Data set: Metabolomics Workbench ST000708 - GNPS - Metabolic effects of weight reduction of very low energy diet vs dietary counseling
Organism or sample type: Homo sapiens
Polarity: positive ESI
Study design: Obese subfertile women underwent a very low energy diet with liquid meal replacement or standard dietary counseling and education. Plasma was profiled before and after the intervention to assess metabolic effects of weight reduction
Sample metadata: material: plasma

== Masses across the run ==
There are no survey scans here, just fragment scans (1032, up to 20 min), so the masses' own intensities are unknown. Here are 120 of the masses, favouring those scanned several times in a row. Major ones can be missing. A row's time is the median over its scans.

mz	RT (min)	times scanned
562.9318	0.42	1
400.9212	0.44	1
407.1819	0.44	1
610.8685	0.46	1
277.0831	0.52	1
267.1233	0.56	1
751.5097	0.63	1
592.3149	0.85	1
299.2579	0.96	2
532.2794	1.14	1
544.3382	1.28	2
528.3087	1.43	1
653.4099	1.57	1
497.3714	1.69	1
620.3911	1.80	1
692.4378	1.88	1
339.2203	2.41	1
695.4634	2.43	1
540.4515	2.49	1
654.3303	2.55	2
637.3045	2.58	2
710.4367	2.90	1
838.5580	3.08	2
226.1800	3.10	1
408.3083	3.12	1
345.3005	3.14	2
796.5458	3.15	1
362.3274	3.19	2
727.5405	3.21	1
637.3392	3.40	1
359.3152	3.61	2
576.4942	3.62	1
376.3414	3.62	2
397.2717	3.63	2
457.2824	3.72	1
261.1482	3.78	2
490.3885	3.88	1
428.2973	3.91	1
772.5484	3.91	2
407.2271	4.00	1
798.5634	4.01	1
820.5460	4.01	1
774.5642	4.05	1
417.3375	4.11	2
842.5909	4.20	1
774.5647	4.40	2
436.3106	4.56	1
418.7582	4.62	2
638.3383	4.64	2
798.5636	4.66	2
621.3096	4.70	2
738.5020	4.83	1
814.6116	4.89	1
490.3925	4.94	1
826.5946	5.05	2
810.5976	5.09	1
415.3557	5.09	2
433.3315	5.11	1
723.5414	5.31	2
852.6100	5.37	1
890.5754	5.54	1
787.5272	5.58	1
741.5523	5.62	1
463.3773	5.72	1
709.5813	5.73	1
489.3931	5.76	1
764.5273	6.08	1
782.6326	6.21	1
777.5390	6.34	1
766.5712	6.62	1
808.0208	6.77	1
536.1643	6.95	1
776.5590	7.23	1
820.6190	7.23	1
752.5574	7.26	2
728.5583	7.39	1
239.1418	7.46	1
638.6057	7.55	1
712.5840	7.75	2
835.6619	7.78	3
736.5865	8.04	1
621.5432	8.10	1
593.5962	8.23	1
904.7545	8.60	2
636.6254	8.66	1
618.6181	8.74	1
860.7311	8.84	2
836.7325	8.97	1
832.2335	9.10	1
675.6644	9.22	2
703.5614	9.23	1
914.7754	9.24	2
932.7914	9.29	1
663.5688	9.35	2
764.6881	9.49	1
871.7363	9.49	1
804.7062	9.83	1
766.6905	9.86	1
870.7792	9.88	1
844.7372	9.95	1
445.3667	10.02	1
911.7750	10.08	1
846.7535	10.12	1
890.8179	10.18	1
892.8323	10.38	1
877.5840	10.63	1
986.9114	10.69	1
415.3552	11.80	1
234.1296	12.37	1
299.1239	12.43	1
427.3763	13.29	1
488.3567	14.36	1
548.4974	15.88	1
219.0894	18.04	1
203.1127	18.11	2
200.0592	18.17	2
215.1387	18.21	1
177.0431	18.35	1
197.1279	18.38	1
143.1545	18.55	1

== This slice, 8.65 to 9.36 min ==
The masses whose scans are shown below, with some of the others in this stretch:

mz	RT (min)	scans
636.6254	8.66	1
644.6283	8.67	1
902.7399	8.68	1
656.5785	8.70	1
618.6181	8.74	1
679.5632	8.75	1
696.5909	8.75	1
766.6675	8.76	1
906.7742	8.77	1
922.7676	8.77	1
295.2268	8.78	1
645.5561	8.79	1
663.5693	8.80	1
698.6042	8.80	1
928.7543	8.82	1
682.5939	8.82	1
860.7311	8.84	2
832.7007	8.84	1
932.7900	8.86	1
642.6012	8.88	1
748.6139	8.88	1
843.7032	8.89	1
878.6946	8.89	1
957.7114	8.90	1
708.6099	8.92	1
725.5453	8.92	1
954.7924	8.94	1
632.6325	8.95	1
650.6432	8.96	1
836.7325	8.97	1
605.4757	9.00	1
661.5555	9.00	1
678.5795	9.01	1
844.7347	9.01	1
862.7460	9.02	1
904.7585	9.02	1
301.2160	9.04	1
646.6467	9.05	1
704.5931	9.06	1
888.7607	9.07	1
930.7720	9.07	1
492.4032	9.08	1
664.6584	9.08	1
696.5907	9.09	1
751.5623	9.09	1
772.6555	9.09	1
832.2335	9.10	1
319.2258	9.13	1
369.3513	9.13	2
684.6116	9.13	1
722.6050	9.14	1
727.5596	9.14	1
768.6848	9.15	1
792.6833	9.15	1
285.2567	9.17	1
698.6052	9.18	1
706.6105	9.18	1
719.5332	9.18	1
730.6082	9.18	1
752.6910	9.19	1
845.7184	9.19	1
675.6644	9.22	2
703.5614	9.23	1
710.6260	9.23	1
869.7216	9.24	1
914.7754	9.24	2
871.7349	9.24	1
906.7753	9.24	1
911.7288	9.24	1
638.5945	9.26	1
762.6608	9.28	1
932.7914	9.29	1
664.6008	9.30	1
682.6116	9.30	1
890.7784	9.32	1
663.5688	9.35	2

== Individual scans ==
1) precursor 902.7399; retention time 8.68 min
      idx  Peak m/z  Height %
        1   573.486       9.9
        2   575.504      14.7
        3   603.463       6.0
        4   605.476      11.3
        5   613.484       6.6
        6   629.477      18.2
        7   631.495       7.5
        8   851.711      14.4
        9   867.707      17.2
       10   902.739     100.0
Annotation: Ion formula probably C55H100NO8+.
Assigned peaks:
- 902.739: precursor
- 867.707: C55H95O7+ loss of H2O + NH3
- 631.495: C39H67O6+
- 629.477: C39H65O6+
- 613.484: C39H65O5+
- 605.476: C37H65O6+
- 603.463: C37H63O6+
- 575.504: C37H67O4+
- 573.486: C37H65O4+

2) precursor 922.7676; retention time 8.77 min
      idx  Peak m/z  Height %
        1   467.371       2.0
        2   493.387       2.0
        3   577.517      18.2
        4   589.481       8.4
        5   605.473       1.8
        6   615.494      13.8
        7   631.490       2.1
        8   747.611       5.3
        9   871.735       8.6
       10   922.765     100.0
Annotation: Ion formula probably C55H104NO9+.
Assigned peaks:
- 922.765: precursor
- 747.611: C46H83O7+
- 589.481: C37H65O5+
- 577.517: C37H69O4+
- 493.387: C30H53O5+
- 467.371: C28H51O5+

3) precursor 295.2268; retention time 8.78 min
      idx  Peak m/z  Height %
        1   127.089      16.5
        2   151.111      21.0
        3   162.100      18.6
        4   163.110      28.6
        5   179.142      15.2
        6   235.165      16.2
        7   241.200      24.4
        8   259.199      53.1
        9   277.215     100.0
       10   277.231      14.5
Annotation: No formula scored well. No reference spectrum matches.

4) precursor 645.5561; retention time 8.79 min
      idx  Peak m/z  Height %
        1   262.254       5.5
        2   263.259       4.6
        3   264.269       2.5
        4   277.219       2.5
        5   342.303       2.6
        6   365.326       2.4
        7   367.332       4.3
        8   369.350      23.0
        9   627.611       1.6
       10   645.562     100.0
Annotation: Ion formula probably C45H73O2+. This ion alone may not settle the call.

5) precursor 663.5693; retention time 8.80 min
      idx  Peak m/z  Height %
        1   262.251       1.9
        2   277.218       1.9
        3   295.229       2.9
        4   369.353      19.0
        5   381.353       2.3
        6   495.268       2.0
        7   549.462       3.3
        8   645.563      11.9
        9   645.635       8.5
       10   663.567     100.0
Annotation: Likely formula C45H74O3 ([M+H]+, ion C45H75O3+). Class: Steroids and steroid derivatives.
Assigned peaks:
- 663.567: precursor
- 645.563: C45H73O2+ loss of H2O
- 381.353: C28H45+
- 369.353: C27H45+
- 277.218: C18H29O2+

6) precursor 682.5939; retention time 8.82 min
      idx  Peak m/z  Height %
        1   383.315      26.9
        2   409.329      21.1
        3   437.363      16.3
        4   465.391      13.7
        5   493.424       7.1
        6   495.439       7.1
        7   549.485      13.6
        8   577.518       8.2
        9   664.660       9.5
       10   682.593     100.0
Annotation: triacylglycerol; TG 38:1; C41H76O6; [M+NH4]+.
Assigned peaks:
- 682.593: precursor
- 577.518: C37H69O4+
- 549.485: C35H65O4+
- 495.439: C31H59O4+
- 493.424: C31H57O4+
- 465.391: C29H53O4+
- 437.363: C27H49O4+
- 409.329: C25H45O4+
- 383.315: C23H43O4+

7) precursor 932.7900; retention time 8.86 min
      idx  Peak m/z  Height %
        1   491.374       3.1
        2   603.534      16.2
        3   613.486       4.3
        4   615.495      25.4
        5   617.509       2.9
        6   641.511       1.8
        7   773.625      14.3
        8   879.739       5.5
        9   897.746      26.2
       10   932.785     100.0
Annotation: The ion is C57H106NO8+. Class: Glycerolipids.
Assigned peaks:
- 932.785: precursor
- 879.739: C57H99O6+ loss of 2 H2O + NH3
- 773.625: C48H85O7+
- 615.495: C39H67O5+
- 603.534: C39H71O4+
- 491.374: C30H51O5+

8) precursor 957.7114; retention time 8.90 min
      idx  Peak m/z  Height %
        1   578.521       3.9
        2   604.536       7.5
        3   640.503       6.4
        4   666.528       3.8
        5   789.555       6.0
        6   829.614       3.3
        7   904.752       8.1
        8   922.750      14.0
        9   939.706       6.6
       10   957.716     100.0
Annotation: Losses from the precursor: H2O to 939.706. No formula scored well. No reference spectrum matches.

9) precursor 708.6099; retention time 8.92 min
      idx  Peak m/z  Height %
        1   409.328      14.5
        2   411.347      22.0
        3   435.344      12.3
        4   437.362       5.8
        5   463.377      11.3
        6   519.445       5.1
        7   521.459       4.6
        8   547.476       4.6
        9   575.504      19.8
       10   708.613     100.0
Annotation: The ion is C43H82NO6+. Class: Glycerolipids.
Assigned peaks:
- 708.613: precursor
- 575.504: C37H67O4+
- 521.459: C33H61O4+
- 463.377: C29H51O4+
- 437.362: C27H49O4+
- 435.344: C27H47O4+
- 411.347: C25H47O4+
- 409.328: C25H45O4+

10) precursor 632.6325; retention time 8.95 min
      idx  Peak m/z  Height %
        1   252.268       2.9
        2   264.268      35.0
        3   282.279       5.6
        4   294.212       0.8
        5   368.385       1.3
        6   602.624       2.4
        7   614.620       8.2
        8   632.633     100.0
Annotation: The ion is C42H82NO2+. Class: Sphingolipids.
Assigned peaks:
- 632.633: precursor
- 614.620: C42H80NO+ loss of H2O
- 602.624: C41H80NO+ loss of CH2O
- 282.279: C18H36NO+
- 264.268: C18H34N+
- 252.268: C17H34N+

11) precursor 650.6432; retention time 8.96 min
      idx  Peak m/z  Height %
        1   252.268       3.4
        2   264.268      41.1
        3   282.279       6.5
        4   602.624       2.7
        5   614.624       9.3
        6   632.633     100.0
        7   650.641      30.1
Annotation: Fragments are those of a ceramide. Mass fits Cer 18:1;O2/24:0, C42H83NO3, as [M+H]+.
Assigned peaks:
- 650.641: precursor
- 632.633: C42H82NO2+ loss of H2O
- 614.624: C42H80NO+ loss of 2 H2O
- 282.279: C18H36NO+
- 264.268: C18H34N+

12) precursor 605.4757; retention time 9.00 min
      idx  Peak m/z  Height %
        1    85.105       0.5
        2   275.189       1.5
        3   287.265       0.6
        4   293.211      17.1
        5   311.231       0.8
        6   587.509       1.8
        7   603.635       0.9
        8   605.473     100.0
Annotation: Ion formula probably C37H65O6+. Class: Fatty Acyls.
Assigned peaks:
- 605.473: precursor
- 293.211: C18H29O3+

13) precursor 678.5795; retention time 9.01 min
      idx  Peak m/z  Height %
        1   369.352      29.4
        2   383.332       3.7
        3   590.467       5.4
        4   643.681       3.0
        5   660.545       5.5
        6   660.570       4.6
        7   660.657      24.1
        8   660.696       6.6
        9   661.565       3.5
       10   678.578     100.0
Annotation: The ion is C45H76NO3+. This ion alone may not settle the call.
Assigned peaks:
- 678.578: precursor
- 660.570: C45H74NO2+ loss of H2O
- 660.545: C45H72O3+•
- 590.467: C40H62O3+•
- 383.332: C27H43O+
- 369.352: C27H45+

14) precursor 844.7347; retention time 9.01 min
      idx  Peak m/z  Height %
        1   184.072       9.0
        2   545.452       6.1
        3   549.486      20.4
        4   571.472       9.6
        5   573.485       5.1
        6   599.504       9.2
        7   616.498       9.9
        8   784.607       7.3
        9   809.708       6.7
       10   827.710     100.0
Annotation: Lipid: TG 50:4 (C53H94O6, [M+NH4]+).
Assigned peaks:
- 827.710: C53H95O6+ loss of NH3
- 599.504: C39H67O4+
- 573.485: C37H65O4+
- 571.472: C37H63O4+
- 549.486: C35H65O4+

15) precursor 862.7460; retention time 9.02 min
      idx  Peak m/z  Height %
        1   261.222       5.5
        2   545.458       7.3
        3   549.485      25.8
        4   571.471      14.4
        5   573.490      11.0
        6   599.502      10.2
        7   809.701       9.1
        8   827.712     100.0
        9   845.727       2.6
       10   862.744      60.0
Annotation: Likely formula C53H96O7 ([M+NH4]+, ion C53H100NO7+).
Assigned peaks:
- 862.744: precursor
- 827.712: C53H95O6+ loss of H2O + NH3
- 809.701: C53H93O5+ loss of 2 H2O + NH3
- 573.490: C37H65O4+
- 549.485: C35H65O4+
- 545.458: C35H61O4+
- 261.222: C18H29O+

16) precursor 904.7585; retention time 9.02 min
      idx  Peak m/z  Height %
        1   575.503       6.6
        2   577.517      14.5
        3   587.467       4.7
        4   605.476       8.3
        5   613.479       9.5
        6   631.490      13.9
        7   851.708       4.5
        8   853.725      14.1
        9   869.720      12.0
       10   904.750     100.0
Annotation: Formula only (level 4): ion C55H102NO8+; adduct uncertain.
Assigned peaks:
- 904.750: precursor
- 869.720: C55H97O7+ loss of H2O + NH3
- 851.708: C55H95O6+ loss of 2 H2O + NH3
- 631.490: C39H67O6+
- 605.476: C37H65O6+
- 587.467: C37H63O5+
- 577.517: C37H69O4+
- 575.503: C37H67O4+

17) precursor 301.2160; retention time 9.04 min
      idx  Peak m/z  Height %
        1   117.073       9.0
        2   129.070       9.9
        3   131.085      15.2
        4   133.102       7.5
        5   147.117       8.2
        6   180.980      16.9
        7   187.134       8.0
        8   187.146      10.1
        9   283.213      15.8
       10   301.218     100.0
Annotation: The ion is C20H29O2+.

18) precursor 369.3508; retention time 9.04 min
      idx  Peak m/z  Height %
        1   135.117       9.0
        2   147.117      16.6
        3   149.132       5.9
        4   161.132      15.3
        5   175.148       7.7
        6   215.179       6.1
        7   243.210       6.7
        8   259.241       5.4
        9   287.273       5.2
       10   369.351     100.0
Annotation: The ion is C27H45+. Class: Steroids and steroid derivatives.
Assigned peaks:
- 369.351: precursor
- 287.273: C21H35+ loss of C6H10
- 259.241: C19H31+
- 243.210: C18H27+
- 215.179: C16H23+
- 175.148: C13H19+
- 161.132: C12H17+
- 149.132: C11H17+
- 147.117: C11H15+
- 135.117: C10H15+

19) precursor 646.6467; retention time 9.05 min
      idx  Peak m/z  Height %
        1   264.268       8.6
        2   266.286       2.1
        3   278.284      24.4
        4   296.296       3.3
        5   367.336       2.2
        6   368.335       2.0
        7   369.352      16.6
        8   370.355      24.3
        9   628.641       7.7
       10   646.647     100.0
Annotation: The ion is C43H84NO2+. Class: Sphingolipids.
Assigned peaks:
- 646.647: precursor
- 628.641: C43H82NO+ loss of H2O
- 296.296: C19H38NO+
- 278.284: C19H36N+
- 266.286: C18H36N+
- 264.268: C18H34N+

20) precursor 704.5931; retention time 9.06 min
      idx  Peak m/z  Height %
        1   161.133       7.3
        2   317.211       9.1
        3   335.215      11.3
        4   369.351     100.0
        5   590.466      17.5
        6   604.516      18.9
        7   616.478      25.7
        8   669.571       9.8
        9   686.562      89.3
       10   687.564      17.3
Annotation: Fragments with one fitting formula: 161.133 C12H17+. No formula scored well. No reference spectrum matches.

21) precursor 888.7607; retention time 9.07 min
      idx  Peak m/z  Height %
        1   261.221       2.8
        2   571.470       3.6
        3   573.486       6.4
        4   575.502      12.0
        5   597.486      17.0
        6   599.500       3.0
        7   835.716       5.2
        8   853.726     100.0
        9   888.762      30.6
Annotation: Likely formula C55H98O7 ([M+NH4]+, ion C55H102NO7+). Class: Glycerolipids.
Assigned peaks:
- 888.762: precursor
- 853.726: C55H97O6+ loss of H2O + NH3
- 835.716: C55H95O5+ loss of 2 H2O + NH3
- 575.502: C37H67O4+
- 573.486: C37H65O4+

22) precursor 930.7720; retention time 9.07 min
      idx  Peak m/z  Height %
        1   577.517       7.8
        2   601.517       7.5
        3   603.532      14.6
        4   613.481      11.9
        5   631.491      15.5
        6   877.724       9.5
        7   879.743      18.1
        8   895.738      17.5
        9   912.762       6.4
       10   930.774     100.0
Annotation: The ion is C57H104NO8+. Class: Glycerolipids.
Assigned peaks:
- 930.774: precursor
- 912.762: C57H102NO7+ loss of H2O
- 895.738: C57H99O7+ loss of H2O + NH3
- 877.724: C57H97O6+ loss of 2 H2O + NH3
- 631.491: C39H67O6+
- 613.481: C39H65O5+
- 603.532: C39H71O4+
- 601.517: C39H69O4+
- 577.517: C37H69O4+

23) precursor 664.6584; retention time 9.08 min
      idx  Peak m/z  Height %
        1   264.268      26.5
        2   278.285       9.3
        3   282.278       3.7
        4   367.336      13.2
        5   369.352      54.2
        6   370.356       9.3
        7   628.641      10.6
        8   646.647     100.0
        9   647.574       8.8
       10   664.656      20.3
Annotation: Lipid Cer 43:1;O2 (C43H85NO3, [M+H]+); chains and positions are not fixed.
Assigned peaks:
- 664.656: precursor
- 646.647: C43H84NO2+ loss of H2O
- 628.641: C43H82NO+ loss of 2 H2O
- 278.285: C19H36N+
- 264.268: C18H34N+

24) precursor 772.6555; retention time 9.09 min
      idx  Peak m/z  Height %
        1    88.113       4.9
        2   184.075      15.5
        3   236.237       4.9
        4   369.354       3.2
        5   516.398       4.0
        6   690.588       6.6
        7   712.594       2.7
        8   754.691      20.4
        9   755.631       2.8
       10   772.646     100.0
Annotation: Losses from the precursor: NH3 to 755.631. Fragments with one fitting formula: 88.113 C5H14N+. No formula scored well. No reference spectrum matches.

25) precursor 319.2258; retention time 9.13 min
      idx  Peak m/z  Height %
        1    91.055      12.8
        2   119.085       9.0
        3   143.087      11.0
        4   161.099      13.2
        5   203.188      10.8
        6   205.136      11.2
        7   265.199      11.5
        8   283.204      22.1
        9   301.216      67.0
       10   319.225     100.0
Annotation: The ion is C20H31O3+.
Assigned peaks:
- 319.225: precursor
- 301.216: C20H29O2+ loss of H2O
- 283.204: C20H27O+ loss of 2 H2O
- 119.085: C9H11+
- 91.055: C7H7+

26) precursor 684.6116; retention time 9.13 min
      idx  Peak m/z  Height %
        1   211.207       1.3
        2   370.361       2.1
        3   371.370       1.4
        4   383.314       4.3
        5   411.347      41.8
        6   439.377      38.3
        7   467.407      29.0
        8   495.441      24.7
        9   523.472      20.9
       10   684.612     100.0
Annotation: Lipid: TG 38:0 (C41H78O6, [M+NH4]+). Sum composition; the individual chains are not resolved.
Assigned peaks:
- 684.612: precursor
- 523.472: C33H63O4+
- 495.441: C31H59O4+
- 467.407: C29H55O4+
- 439.377: C27H51O4+
- 411.347: C25H47O4+
- 383.314: C23H43O4+

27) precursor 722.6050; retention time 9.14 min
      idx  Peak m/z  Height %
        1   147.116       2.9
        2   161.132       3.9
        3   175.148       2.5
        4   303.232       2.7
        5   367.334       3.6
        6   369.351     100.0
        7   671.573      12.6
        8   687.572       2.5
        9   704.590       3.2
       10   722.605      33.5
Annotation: Ion formula probably C47H80NO4+.
Assigned peaks:
- 722.605: precursor
- 369.351: C27H45+

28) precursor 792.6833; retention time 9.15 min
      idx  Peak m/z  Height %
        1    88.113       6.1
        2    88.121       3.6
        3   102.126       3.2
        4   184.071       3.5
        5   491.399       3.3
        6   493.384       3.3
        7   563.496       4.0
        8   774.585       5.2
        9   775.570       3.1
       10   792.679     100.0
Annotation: Fragments with one fitting formula: 88.113 C5H14N+. No formula scored well. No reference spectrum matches.

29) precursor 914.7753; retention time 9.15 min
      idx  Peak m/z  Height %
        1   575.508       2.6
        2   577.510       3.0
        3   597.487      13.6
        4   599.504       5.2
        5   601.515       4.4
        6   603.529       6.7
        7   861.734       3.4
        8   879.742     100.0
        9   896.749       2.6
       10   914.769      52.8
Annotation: Losses from the precursor: H2O + NH3 to 879.742. No formula scored well. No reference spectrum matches.

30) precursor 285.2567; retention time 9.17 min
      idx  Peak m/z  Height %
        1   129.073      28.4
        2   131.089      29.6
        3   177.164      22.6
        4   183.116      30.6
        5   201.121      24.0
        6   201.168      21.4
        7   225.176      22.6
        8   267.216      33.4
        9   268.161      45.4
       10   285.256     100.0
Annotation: No formula scored well. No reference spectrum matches.

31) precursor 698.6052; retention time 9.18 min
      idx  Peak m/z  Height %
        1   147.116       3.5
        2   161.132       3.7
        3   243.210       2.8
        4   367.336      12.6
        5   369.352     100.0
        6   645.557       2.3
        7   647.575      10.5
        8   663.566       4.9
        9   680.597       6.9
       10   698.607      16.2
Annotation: Likely formula C45H76O4 ([M+NH4]+, ion C45H80NO4+). Class: Steroids and steroid derivatives.
Assigned peaks:
- 698.607: precursor
- 680.597: C45H78NO3+ loss of H2O
- 663.566: C45H75O3+ loss of H2O + NH3
- 369.352: C27H45+
- 367.336: C27H43+

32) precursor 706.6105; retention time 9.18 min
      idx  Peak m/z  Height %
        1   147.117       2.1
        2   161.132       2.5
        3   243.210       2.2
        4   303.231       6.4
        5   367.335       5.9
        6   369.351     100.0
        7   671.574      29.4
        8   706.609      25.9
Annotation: Lipid CE 20:4;O (C47H76O3, [M+NH4]+); chains and positions are not fixed.
Assigned peaks:
- 706.609: precursor
- 671.574: C47H75O2+ loss of H2O + NH3
- 369.351: C27H45+
- 367.335: C27H43+
- 303.231: C20H31O2+

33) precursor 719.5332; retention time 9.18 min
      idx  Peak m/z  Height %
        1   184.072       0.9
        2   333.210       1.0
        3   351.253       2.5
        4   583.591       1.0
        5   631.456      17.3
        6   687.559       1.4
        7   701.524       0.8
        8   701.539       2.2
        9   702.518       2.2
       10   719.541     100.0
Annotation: Elutes with scan 31, and the two masses fit one molecule, C45H76O4, as [M+NH4]+ there and [M+K]+ here. That would make the ion C45H76KO4+.

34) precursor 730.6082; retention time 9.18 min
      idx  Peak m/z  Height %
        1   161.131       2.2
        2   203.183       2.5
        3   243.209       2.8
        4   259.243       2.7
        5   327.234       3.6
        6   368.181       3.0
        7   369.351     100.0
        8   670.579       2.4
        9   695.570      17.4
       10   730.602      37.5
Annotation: Likely the lipid CE 22:6;O (C49H76O3, [M+NH4]+).
Assigned peaks:
- 369.351: C27H45+

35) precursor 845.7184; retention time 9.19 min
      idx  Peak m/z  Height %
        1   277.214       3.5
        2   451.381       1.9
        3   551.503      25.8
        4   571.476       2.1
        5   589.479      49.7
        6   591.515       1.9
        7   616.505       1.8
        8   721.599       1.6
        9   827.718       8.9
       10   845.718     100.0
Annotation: Ion formula probably C53H97O7+.
Assigned peaks:
- 845.718: precursor
- 827.718: C53H95O6+ loss of H2O
- 589.479: C37H65O5+
- 551.503: C35H67O4+

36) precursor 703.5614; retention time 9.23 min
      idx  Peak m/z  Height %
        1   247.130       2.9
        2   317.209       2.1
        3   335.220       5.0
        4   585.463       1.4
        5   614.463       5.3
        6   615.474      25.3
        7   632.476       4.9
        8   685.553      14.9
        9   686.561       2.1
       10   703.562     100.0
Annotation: Elutes with scan 31, and the two masses fit one molecule, C45H76O4, as [M+NH4]+ there and [M+Na]+ here. Likely the lipid CE 18:2;O2 (C45H76O4, [M+Na]+). This ion alone may not settle the call.
Assigned peaks:
- 703.562: precursor
- 685.553: C45H74NaO3+ loss of H2O
- 632.476: C40H65NaO4+•
- 615.474: C40H64NaO3+ loss of C5H12O
- 585.463: C39H62NaO2+
- 247.130: C13H20NaO3+

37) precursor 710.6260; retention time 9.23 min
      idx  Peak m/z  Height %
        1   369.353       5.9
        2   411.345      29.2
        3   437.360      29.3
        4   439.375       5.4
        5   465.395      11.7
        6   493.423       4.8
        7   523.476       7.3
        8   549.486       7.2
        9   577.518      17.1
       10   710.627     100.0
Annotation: [M+NH4]+ of TG 40:1, C43H80O6 (rule-based lipid annotation).
Assigned peaks:
- 710.627: precursor
- 577.518: C37H69O4+
- 549.486: C35H65O4+
- 523.476: C33H63O4+
- 493.423: C31H57O4+
- 465.395: C29H53O4+
- 439.375: C27H51O4+
- 437.360: C27H49O4+
- 411.345: C25H47O4+
- 369.353: C27H45+

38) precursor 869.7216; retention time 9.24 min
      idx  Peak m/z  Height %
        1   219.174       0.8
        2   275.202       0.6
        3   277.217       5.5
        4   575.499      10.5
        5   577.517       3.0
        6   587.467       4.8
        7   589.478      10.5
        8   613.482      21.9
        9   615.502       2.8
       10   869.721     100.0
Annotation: Ion formula probably C55H97O7+.
Assigned peaks:
- 869.721: precursor
- 615.502: C39H67O5+
- 613.482: C39H65O5+
- 587.467: C37H63O5+
- 577.517: C37H69O4+
- 277.217: C18H29O2+

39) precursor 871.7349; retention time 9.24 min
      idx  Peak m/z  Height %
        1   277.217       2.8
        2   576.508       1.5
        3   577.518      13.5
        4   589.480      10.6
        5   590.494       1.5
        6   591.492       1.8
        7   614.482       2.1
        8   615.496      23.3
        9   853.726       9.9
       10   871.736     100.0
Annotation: Ion formula probably C55H99O7+.
Assigned peaks:
- 871.736: precursor
- 853.726: C55H97O6+ loss of H2O
- 615.496: C39H67O5+
- 589.480: C37H65O5+
- 577.518: C37H69O4+
- 277.217: C18H29O2+

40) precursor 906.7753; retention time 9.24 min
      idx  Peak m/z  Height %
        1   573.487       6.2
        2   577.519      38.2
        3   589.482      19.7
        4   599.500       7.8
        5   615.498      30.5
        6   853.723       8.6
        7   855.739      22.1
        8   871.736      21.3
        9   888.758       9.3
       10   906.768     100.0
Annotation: Losses from the precursor: H2O + NH3 to 871.736. No formula scored well. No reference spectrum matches. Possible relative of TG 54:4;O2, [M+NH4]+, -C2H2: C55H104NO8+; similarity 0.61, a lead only.

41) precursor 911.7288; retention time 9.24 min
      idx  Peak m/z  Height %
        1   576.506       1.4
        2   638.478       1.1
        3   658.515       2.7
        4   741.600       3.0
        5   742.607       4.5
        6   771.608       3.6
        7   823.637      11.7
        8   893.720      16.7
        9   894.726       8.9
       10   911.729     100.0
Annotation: Ion formula probably C55H100NaO8+.
Assigned peaks:
- 911.729: precursor
- 894.726: C55H99NaO7+•
- 893.720: C55H98NaO7+ loss of H2O
- 823.637: C50H88NaO7+ loss of C5H12O

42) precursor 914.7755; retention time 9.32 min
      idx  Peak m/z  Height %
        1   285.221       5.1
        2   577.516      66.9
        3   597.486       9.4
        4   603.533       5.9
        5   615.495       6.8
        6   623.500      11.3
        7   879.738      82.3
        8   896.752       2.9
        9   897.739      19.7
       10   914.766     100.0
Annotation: Losses from the precursor: H2O + NH3 to 879.738. No formula scored well. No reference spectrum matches. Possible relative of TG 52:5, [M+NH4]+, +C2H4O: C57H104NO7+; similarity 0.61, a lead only.

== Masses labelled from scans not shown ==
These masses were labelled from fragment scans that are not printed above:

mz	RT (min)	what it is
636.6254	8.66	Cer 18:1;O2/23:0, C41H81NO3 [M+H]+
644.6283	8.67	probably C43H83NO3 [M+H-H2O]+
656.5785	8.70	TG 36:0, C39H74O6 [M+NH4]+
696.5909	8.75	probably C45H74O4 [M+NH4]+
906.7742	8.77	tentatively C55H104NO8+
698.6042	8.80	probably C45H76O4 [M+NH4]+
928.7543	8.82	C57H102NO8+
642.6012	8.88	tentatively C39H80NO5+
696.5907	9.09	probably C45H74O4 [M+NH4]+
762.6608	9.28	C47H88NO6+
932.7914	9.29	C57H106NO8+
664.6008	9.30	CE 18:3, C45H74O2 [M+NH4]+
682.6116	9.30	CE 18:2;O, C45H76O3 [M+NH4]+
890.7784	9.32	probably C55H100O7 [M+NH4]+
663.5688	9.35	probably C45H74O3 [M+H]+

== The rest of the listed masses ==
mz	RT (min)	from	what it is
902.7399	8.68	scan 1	tentatively C55H100NO8+
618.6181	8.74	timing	probably [M+H-H2O]+ of the molecule that gives 636.6254 (Cer 18:1;O2/23:0)
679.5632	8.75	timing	probably [M+H]+ of the molecule that gives 696.5909 (C45H74O4)
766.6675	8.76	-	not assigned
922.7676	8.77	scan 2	tentatively C55H104NO9+
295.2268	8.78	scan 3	not assigned
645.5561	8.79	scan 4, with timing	probably [M+H-H2O]+ of the molecule that gives 663.5693 (C45H74O3)
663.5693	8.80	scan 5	probably C45H74O3 [M+H]+
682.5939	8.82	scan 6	TG 38:1, C41H76O6 [M+NH4]+
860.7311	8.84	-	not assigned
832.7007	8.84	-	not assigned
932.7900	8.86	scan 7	C57H106NO8+
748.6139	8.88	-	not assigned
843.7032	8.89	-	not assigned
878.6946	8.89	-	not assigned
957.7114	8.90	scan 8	not assigned
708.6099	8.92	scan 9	C43H82NO6+
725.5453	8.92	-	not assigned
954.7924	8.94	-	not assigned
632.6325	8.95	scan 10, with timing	probably [M+H-H2O]+ of the molecule that gives 650.6432 (Cer 18:1;O2/24:0)
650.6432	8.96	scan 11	Cer 18:1;O2/24:0, C42H83NO3 [M+H]+
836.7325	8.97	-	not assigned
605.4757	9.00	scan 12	tentatively C37H65O6+
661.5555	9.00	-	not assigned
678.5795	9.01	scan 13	probably C45H76NO3+
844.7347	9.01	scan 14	TG 50:4, C53H94O6 [M+NH4]+
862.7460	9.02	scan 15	probably C53H96O7 [M+NH4]+
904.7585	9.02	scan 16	C55H102NO8+
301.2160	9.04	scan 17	probably C20H29O2+
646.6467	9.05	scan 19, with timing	probably [M+H-H2O]+ of the molecule that gives 664.6584 (Cer 43:1;O2)
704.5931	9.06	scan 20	not assigned
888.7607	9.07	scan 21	probably C55H98O7 [M+NH4]+
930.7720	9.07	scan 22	C57H104NO8+
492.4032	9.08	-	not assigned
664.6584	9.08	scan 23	Cer 43:1;O2, C43H85NO3 [M+H]+
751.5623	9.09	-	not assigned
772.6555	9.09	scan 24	not assigned
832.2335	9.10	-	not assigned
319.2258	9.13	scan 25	C20H31O3+
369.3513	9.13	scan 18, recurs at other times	C27H45+ (perhaps background, or a peak's tail)
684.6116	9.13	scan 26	TG 38:0, C41H78O6 [M+NH4]+
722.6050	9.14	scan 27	tentatively C47H80NO4+
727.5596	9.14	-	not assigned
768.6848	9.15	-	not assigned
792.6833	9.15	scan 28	not assigned
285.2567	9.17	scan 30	not assigned
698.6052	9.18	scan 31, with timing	probably [M+NH4]+ of the molecule that gives 703.5614 (likely CE 18:2;O2)
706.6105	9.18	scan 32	CE 20:4;O, C47H76O3 [M+NH4]+
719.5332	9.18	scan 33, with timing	probably [M+K]+ of the molecule that gives 703.5614 (likely CE 18:2;O2)
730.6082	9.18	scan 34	likely CE 22:6;O, C49H76O3 [M+NH4]+
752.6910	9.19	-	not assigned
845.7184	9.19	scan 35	tentatively C53H97O7+
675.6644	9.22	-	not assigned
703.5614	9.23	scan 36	likely CE 18:2;O2, C45H76O4 [M+Na]+
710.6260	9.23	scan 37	TG 40:1, C43H80O6 [M+NH4]+
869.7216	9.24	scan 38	tentatively C55H97O7+
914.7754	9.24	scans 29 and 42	not assigned
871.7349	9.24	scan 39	tentatively C55H99O7+
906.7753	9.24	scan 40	not assigned
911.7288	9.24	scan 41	tentatively C55H100NaO8+
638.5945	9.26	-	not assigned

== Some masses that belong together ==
- At 8.66 min, 2 masses probably come from one molecule, Cer 18:1;O2/23:0 (C41H81NO3): 636.6254 [M+H]+ and 618.6181 [M+H-H2O]+.
- At 8.75 min, 2 masses probably come from one molecule, C45H74O4: 696.5909 [M+NH4]+ and 679.5632 [M+H]+.
- At 8.80 min, 2 masses probably come from one molecule, C45H74O3: 663.5693 [M+H]+ and 645.5561 [M+H-H2O]+.
- At 8.96 min, 2 masses probably come from one molecule, Cer 18:1;O2/24:0 (C42H83NO3): 650.6432 [M+H]+ and 632.6325 [M+H-H2O]+.
- At 9.08 min, 2 masses probably come from one molecule, Cer 43:1;O2 (C43H85NO3): 664.6584 [M+H]+ and 646.6467 [M+H-H2O]+.
- At 9.23 min, 3 masses probably come from one molecule, likely CE 18:2;O2 (C45H76O4): 703.5614 [M+Na]+, 698.6052 [M+NH4]+ and 719.5332 [M+K]+.